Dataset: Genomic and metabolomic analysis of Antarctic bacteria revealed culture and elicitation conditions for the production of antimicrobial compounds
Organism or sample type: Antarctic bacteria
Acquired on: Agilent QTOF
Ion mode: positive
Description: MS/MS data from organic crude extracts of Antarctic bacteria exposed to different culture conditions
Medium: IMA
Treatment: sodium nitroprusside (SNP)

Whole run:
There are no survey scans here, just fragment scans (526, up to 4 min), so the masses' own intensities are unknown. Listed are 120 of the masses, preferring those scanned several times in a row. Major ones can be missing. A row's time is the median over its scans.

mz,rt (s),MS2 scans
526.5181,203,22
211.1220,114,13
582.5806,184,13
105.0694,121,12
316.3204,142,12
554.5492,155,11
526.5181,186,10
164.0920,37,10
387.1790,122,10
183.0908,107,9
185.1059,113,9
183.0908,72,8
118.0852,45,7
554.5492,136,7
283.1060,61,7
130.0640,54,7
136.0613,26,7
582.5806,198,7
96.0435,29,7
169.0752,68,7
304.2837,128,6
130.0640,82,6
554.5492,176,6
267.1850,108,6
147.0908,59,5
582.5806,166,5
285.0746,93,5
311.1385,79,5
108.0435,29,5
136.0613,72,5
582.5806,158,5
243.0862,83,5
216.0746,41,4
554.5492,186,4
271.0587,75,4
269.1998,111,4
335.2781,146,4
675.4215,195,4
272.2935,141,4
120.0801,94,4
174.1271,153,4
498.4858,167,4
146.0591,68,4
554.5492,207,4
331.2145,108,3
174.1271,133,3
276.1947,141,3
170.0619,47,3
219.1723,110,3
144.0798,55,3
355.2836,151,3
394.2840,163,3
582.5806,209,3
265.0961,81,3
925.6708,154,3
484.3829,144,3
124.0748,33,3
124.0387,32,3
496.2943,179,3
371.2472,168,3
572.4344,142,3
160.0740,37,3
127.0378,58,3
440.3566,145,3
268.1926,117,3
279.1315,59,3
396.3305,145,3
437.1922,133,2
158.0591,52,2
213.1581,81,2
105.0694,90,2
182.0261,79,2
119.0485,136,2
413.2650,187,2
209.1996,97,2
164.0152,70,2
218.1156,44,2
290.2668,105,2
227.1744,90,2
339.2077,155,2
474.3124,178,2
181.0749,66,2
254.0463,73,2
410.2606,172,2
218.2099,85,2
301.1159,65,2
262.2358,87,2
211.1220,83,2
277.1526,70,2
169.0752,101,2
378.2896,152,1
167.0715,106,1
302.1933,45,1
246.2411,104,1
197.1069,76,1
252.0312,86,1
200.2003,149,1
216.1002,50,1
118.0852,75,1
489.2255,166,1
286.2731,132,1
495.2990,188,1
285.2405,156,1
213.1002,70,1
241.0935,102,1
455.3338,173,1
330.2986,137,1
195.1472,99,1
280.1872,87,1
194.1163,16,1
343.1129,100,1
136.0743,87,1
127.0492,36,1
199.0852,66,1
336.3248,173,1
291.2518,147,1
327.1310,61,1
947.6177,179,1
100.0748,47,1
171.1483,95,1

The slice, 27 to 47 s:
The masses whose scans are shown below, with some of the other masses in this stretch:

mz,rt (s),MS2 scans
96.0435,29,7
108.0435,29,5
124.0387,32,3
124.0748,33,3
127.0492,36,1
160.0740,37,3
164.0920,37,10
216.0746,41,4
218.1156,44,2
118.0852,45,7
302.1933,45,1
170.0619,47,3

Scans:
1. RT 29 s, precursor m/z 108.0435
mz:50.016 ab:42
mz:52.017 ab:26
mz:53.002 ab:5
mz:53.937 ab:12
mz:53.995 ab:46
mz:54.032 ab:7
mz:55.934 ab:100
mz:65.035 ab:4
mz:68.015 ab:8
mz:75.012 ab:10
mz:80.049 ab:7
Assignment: C6H6NO+; most likely C6H5NO as [M+H]+. No structure assigned. Much of the strong signal is not assigned to this ion.

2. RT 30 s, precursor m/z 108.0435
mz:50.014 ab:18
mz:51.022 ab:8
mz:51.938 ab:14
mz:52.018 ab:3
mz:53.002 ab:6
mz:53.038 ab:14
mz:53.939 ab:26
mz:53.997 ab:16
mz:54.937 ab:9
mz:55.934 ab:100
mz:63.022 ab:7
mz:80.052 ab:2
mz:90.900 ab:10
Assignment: Tentative composition C6H6NO+. This scan alone may not settle the call. Much of the strong signal is not assigned to this ion.

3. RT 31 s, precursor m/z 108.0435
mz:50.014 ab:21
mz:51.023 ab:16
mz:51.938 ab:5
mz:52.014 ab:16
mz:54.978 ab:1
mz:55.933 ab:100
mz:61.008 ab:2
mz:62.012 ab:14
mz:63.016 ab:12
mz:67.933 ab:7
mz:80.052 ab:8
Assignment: Tentative composition C6H6NO+. This scan alone may not settle the call. Much of the strong signal is not assigned to this ion.

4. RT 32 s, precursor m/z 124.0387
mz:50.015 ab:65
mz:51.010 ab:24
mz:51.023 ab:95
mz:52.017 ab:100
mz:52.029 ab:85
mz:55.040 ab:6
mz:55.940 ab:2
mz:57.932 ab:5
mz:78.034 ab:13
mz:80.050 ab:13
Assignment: [M+H]+ of C6H5NO2; best candidate, uncertain: nicotinic acid, O=C(O)c1cccnc1.
Chance of each structure for C6H5NO2 [M+H]+:
nicotinic acid, O=C(O)c1cccnc1 (0.64)
Isonicotinic acid, O=C(O)c1ccncc1 (0.08)
not listed (0.28)
Annotated peaks:
80.050 = C5H6N+ (loss of CO2)
78.034 = C5H4N+ (loss of CH2O2)
52.017 = C3H2N+ (loss of C3H4O2)
51.023 = C4H3+ (loss of C2H3NO2)

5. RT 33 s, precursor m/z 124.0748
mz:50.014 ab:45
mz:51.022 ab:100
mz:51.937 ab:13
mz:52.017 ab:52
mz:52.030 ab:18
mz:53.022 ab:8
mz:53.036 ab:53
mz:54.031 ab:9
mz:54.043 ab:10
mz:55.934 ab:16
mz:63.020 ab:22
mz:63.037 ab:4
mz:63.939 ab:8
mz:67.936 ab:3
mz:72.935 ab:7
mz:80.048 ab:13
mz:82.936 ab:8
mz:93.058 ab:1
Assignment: C7H10NO+; most likely C7H9NO as [M+H]+. No structure assigned. This scan alone may not settle the call.
Chance of each structure for C7H9NO [M+H]+:
2-Amino-4-methylphenol, Cc1ccc(O)c(N)c1 (0.06)
4-amino-2-methylphenol, Cc1cc(N)ccc1O (0.05)
not listed (0.89)
Annotated peaks:
80.048 = C5H6N+ (loss of C2H4O)
52.017 = C3H2N+ (loss of C4H8O)
51.022 = C4H3+ (loss of C3H7NO)

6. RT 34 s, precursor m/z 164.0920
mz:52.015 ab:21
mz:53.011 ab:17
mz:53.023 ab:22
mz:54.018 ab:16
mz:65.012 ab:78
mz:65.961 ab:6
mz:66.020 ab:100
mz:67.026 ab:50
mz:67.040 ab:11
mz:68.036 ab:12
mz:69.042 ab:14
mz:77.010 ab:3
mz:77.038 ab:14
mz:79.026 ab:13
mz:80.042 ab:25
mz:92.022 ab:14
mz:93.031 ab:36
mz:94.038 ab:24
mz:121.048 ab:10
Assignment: C7H10N5+; most likely C7H9N5 as [M+H]+. No structure assigned. This scan alone may not settle the call.
Chance of each structure for C7H9N5 [M+H]+:
6-dimethylaminopurine, CN(C)c1ncnc2nc[nH]c12 (0.41)
N,N-dimethylpurin-4-amine, CN(C)C12N=CN=CC1=NC=N2 (0.04)
not listed (0.55)
Annotated peaks:
65.012 = C3HN2+ (loss of C4H9N3)

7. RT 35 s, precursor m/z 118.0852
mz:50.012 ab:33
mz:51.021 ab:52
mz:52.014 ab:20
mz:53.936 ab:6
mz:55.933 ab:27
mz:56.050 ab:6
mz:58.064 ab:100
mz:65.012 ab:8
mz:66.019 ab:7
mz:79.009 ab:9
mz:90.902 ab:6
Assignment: Composition C5H12NO2+; not identified further. This scan alone may not settle the call. Much of the strong signal is not assigned to this ion.

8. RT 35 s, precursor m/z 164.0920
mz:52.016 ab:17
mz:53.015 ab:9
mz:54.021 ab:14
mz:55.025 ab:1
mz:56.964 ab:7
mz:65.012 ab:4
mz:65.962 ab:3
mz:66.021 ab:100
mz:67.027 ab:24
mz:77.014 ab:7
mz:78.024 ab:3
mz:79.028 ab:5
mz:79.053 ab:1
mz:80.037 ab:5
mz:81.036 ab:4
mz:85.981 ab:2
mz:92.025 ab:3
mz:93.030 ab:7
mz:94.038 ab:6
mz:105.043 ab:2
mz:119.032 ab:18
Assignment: C7H10N5+; most likely C7H9N5 as [M+H]+. No structure assigned. This scan alone may not settle the call.
Chance of each structure for C7H9N5 [M+H]+:
6-dimethylaminopurine, CN(C)c1ncnc2nc[nH]c12 (0.41)
N,N-dimethylpurin-4-amine, CN(C)C12N=CN=CC1=NC=N2 (0.04)
not listed (0.55)
Annotated peaks:
79.028 = C4H3N2+ (loss of C3H7N3)
77.014 = C4HN2+ (loss of C3H9N3)
65.012 = C3HN2+ (loss of C4H9N3)

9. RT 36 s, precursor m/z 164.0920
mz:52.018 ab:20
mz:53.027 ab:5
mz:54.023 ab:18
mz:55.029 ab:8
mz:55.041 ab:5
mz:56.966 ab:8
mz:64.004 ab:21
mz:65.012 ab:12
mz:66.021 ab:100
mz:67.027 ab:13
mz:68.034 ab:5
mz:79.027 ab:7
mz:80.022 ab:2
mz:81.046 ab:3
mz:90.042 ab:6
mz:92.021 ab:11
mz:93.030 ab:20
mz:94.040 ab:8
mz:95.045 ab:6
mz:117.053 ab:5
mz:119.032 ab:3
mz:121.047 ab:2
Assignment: [M+H]+ of C7H9N5, probably 6-dimethylaminopurine, CN(C)c1ncnc2nc[nH]c12.
Chance of each structure for C7H9N5 [M+H]+:
6-dimethylaminopurine, CN(C)c1ncnc2nc[nH]c12 (0.85)
not listed (0.15)
Annotated peaks:
94.040 = C4H4N3+ (loss of C3H6N2)
65.012 = C3HN2+ (loss of C4H9N3)
52.018 = C3H2N+ (loss of C4H8N4)

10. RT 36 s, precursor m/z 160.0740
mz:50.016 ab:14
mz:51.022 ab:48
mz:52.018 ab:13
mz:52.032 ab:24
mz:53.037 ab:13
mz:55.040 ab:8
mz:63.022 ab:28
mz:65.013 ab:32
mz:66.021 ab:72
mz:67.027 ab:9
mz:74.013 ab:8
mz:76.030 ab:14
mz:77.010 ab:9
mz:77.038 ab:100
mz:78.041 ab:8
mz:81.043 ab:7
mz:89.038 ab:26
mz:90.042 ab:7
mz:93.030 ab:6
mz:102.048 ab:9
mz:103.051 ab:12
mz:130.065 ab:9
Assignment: Tentative composition C10H10NO+.
Annotated peaks:
130.065 = C9H8N+ (loss of CH2O)
89.038 = C7H5+ (loss of C3H5NO)
77.038 = C6H5+ (loss of C4H5NO)
63.022 = C5H3+ (loss of C5H7NO)
53.037 = C4H5+ (loss of C6H5NO)
52.018 = C3H2N+ (loss of C7H8O)
51.022 = C4H3+ (loss of C6H7NO)

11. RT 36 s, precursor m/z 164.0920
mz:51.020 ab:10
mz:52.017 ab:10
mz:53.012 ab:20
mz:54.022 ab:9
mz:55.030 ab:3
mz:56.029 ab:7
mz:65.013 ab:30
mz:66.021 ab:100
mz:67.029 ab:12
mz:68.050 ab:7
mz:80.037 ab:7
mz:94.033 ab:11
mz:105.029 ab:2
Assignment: [M+H]+ of C7H9N5, probably 6-dimethylaminopurine, CN(C)c1ncnc2nc[nH]c12.
Chance of each structure for C7H9N5 [M+H]+:
6-dimethylaminopurine, CN(C)c1ncnc2nc[nH]c12 (0.84)
not listed (0.16)
Annotated peaks:
68.050 = C4H6N+ (loss of C3H4N4)
67.029 = C3H3N2+ (loss of C4H7N3)
65.013 = C3HN2+ (loss of C4H9N3)
53.012 = C2HN2+ (loss of C5H9N3)
52.017 = C3H2N+ (loss of C4H8N4)

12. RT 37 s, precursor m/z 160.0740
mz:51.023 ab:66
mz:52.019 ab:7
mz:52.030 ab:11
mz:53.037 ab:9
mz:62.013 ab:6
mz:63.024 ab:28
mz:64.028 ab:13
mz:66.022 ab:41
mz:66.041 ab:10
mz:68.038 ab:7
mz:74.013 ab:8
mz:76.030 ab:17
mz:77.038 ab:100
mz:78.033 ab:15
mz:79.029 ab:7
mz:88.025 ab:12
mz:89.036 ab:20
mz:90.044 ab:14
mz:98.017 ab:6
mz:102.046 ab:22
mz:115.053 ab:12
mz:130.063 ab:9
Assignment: Tentative composition C10H10NO+.
Annotated peaks:
115.053 = C9H7+ (loss of CH3NO)
78.033 = C5H4N+ (loss of C5H6O)
77.038 = C6H5+ (loss of C4H5NO)
63.024 = C5H3+ (loss of C5H7NO)
53.037 = C4H5+ (loss of C6H5NO)
52.019 = C3H2N+ (loss of C7H8O)
51.023 = C4H3+ (loss of C6H7NO)

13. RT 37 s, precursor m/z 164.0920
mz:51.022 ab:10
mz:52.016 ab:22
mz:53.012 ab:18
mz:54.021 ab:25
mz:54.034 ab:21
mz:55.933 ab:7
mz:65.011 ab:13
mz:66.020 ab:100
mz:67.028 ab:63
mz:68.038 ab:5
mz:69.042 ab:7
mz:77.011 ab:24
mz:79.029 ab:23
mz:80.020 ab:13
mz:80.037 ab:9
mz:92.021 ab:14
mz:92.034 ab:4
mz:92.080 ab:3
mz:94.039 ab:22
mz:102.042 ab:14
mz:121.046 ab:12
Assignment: [M+H]+ of C7H9N5, probably 6-dimethylaminopurine, CN(C)c1ncnc2nc[nH]c12.
Chance of each structure for C7H9N5 [M+H]+:
6-dimethylaminopurine, CN(C)c1ncnc2nc[nH]c12 (0.84)
not listed (0.16)
Annotated peaks:
94.039 = C4H4N3+ (loss of C3H6N2)
79.029 = C4H3N2+ (loss of C3H7N3)
67.028 = C3H3N2+ (loss of C4H7N3)
54.034 = C3H4N+ (loss of C4H6N4)
53.012 = C2HN2+ (loss of C5H9N3)
51.022 = C4H3+ (loss of C3H7N5)

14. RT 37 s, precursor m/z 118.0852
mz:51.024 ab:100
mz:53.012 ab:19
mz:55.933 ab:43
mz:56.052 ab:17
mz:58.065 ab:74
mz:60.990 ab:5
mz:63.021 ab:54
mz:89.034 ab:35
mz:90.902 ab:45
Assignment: Composition C5H12NO2+; not identified further. This scan alone may not settle the call. Much of the strong signal is not assigned to this ion.

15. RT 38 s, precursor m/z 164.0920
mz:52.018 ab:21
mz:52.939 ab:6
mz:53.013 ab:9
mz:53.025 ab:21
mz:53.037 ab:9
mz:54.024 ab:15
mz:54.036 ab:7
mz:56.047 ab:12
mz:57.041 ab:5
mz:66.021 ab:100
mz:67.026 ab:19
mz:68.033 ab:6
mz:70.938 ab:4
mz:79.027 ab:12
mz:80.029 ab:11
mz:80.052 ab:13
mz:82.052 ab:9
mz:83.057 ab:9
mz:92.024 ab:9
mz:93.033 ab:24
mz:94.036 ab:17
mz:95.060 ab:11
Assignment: [M+H]+ of C7H9N5, probably 6-dimethylaminopurine, CN(C)c1ncnc2nc[nH]c12.
Chance of each structure for C7H9N5 [M+H]+:
6-dimethylaminopurine, CN(C)c1ncnc2nc[nH]c12 (0.84)
not listed (0.16)
Annotated peaks:
95.060 = C5H7N2+ (loss of C2H3N3)
92.024 = C4H2N3+ (loss of C3H8N2)
53.037 = C4H5+ (loss of C3H5N5)
53.013 = C2HN2+ (loss of C5H9N3)
52.018 = C3H2N+ (loss of C4H8N4)

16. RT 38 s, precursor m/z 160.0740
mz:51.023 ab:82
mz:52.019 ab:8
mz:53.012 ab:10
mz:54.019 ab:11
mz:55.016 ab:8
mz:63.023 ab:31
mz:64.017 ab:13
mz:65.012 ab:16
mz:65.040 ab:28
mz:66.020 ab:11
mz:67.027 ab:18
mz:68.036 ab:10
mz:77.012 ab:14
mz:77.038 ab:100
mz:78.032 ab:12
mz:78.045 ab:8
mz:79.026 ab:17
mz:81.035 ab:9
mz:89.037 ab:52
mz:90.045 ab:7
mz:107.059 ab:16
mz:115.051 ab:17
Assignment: C10H10NO+; most likely C10H9NO as [M+H]+. No structure assigned. This scan alone may not settle the call.
Annotated peaks:
89.037 = C7H5+ (loss of C3H5NO)
81.035 = C5H5O+ (loss of C5H5N)
77.038 = C6H5+ (loss of C4H5NO)
64.017 = C4H2N+ (loss of C6H8O)
63.023 = C5H3+ (loss of C5H7NO)
55.016 = C3H3O+ (loss of C7H7N)
52.019 = C3H2N+ (loss of C7H8O)
51.023 = C4H3+ (loss of C6H7NO)

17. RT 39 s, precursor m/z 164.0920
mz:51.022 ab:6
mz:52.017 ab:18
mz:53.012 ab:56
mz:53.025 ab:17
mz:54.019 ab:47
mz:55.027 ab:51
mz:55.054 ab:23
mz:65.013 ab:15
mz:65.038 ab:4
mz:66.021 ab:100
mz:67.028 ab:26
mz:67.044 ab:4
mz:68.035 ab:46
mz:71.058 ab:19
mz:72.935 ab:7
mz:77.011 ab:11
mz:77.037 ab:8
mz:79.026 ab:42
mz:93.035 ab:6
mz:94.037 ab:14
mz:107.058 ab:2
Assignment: [M+H]+ of C7H9N5, probably 6-dimethylaminopurine, CN(C)c1ncnc2nc[nH]c12.
Chance of each structure for C7H9N5 [M+H]+:
6-dimethylaminopurine, CN(C)c1ncnc2nc[nH]c12 (0.84)
not listed (0.16)
Annotated peaks:
67.028 = C3H3N2+ (loss of C4H7N3)
65.013 = C3HN2+ (loss of C4H9N3)
55.054 = C4H7+ (loss of C3H3N5)
53.012 = C2HN2+ (loss of C5H9N3)
52.017 = C3H2N+ (loss of C4H8N4)
51.022 = C4H3+ (loss of C3H7N5)

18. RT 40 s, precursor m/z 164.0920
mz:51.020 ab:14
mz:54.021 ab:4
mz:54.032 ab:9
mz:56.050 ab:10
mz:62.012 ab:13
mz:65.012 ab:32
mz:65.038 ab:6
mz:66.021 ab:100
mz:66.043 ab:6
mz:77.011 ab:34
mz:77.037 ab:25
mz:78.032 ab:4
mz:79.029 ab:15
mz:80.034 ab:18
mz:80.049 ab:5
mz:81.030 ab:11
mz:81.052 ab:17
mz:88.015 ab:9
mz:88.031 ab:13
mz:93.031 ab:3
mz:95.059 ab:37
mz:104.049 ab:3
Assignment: Tentative composition C7H10N5+.
Annotated peaks:
95.059 = C5H7N2+ (loss of C2H3N3)
80.049 = C5H6N+ (loss of C2H4N4)
79.029 = C4H3N2+ (loss of C3H7N3)
65.012 = C3HN2+ (loss of C4H9N3)
56.050 = C3H6N+ (loss of C4H4N4)

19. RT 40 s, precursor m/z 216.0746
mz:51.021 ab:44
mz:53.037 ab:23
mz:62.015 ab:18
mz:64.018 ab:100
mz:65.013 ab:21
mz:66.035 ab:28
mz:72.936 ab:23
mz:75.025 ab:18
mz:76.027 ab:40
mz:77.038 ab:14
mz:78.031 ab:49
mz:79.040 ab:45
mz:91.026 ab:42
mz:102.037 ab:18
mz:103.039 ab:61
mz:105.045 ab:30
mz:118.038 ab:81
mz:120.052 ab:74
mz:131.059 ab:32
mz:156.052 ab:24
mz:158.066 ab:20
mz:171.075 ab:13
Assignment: Tentative composition C11H10N3O2+. This scan alone may not settle the call.

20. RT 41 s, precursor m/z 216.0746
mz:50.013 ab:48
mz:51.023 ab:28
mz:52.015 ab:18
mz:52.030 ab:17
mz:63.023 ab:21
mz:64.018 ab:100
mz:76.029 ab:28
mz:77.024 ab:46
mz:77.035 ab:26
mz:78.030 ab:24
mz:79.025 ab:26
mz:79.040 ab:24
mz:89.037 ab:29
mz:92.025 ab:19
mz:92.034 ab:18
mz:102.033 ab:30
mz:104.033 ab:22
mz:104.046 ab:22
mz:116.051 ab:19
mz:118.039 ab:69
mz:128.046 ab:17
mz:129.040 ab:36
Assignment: C11H10N3O2+; most likely C11H9N3O2 as [M+H]+. No structure assigned. This scan alone may not settle the call.
Annotated peaks:
128.046 = C4H6N3O2+ (loss of C7H4)
118.039 = C6H4N3+ (loss of C5H6O2)
102.033 = C7H4N+ (loss of C4H6N2O2)
89.037 = C7H5+ (loss of C4H5N3O2)
64.018 = C4H2N+ (loss of C7H8N2O2)
63.023 = C5H3+ (loss of C6H7N3O2)
51.023 = C4H3+ (loss of C7H7N3O2)

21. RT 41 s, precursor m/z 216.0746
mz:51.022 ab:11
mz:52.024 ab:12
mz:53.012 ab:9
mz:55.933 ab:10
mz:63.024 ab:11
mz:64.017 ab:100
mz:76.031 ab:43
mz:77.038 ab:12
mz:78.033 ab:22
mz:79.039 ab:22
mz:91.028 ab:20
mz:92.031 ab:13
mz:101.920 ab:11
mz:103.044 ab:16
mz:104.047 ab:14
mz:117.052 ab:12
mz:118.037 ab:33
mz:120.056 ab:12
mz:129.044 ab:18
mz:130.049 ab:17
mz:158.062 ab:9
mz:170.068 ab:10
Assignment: C11H10N3O2+; most likely C11H9N3O2 as [M+H]+. No structure assigned. This scan alone may not settle the call.
Annotated peaks:
129.044 = C8H5N2+ (loss of C3H5NO2)
91.028 = C5H3N2+ (loss of C6H7NO2)
78.033 = C5H4N+ (loss of C6H6N2O2)
77.038 = C6H5+ (loss of C5H5N3O2)
64.017 = C4H2N+ (loss of C7H8N2O2)
63.024 = C5H3+ (loss of C6H7N3O2)
51.022 = C4H3+ (loss of C7H7N3O2)

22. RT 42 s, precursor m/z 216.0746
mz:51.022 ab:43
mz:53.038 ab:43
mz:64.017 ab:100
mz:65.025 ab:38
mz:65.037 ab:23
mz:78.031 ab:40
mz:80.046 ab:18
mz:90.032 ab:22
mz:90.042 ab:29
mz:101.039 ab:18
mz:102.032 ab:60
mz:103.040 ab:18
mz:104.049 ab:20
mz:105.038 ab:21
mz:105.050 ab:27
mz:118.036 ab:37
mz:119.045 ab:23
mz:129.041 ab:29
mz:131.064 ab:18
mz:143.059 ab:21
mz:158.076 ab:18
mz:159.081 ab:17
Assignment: Tentative composition C11H10N3O2+. This scan alone may not settle the call.
Annotated peaks:
143.059 = C9H7N2+ (loss of C2H3NO2)
104.049 = C7H6N+ (loss of C4H4N2O2)
102.032 = C7H4N+ (loss of C4H6N2O2)
101.039 = C8H5+ (loss of C3H5N3O2)
65.037 = C5H5+ (loss of C6H5N3O2)
64.017 = C4H2N+ (loss of C7H8N2O2)
53.038 = C4H5+ (loss of C7H5N3O2)
51.022 = C4H3+ (loss of C7H7N3O2)

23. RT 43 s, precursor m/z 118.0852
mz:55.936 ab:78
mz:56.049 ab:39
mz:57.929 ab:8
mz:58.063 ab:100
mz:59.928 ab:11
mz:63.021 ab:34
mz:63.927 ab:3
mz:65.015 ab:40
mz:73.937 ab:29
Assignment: Composition C5H12NO2+; not identified further. This scan alone may not settle the call. Much of the strong signal is not assigned to this ion.

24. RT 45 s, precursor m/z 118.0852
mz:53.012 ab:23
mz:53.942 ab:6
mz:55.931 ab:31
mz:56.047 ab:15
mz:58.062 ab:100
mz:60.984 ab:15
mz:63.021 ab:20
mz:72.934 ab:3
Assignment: Composition C5H12NO2+; not identified further. This scan alone may not settle the call. Much of the strong signal is not assigned to this ion.

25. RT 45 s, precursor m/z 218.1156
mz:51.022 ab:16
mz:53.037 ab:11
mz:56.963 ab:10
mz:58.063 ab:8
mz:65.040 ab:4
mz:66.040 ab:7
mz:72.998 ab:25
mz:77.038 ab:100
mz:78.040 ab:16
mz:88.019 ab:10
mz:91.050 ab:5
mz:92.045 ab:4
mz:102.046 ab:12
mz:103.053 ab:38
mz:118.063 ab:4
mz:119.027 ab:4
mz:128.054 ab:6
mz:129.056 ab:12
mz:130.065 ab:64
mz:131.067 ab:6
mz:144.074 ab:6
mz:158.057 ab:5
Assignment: C13H16NO2+; most likely C13H15NO2 as [M+H]+. No structure assigned.
Annotated peaks:
130.065 = C9H8N+ (loss of C4H8O2)
118.063 = C8H8N+ (loss of C5H8O2)
103.053 = C8H7+ (loss of C5H9NO2)
77.038 = C6H5+ (loss of C7H11NO2)
58.063 = C3H8N+ (loss of C10H8O2)
53.037 = C4H5+ (loss of C9H11NO2)
51.022 = C4H3+ (loss of C9H13NO2)

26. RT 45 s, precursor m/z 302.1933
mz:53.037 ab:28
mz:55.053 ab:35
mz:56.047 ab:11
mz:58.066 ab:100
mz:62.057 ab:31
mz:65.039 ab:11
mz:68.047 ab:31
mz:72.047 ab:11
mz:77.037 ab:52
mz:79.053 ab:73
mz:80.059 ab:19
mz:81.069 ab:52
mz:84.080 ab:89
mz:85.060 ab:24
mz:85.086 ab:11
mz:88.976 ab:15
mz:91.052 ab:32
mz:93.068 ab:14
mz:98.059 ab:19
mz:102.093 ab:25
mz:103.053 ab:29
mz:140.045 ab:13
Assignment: C15H28NO5+; most likely C15H27NO5 as [M+H]+. No structure assigned.
Chance of each structure for C15H27NO5 [M+H]+:
CC1(C)CC(OC(=O)CCC(=O)O)CC(C)(C)N1CCO (0.11)
CC1(C)CC(O)CC(C)(C)N1CCOC(=O)CCC(=O)O (0.04)
not listed (0.85)
Annotated peaks:
103.053 = C8H7+
98.059 = C5H8NO+
93.068 = C7H9+
84.080 = C5H10N+
81.069 = C6H9+
79.053 = C6H7+
77.037 = C6H5+
65.039 = C5H5+
58.066 = C3H8N+
55.053 = C4H7+
53.037 = C4H5+

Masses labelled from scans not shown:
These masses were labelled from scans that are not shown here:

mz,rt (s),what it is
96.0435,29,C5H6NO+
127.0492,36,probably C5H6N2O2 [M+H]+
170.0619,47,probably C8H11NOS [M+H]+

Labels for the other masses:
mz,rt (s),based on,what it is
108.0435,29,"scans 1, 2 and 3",probably C6H5NO [M+H]+ (the spectrum may be mixed)
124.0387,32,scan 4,"tentatively nicotinic acid, C6H5NO2 [M+H]+"
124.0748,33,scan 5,probably C7H9NO [M+H]+
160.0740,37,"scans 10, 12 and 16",probably C10H9NO [M+H]+
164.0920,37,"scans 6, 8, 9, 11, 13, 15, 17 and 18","likely 6-dimethylaminopurine, C7H9N5 [M+H]+"
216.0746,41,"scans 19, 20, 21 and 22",probably C11H9N3O2 [M+H]+
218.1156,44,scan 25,probably C13H15NO2 [M+H]+
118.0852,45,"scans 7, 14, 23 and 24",probably C5H12NO2+ (the spectrum may be mixed)
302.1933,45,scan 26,probably C15H27NO5 [M+H]+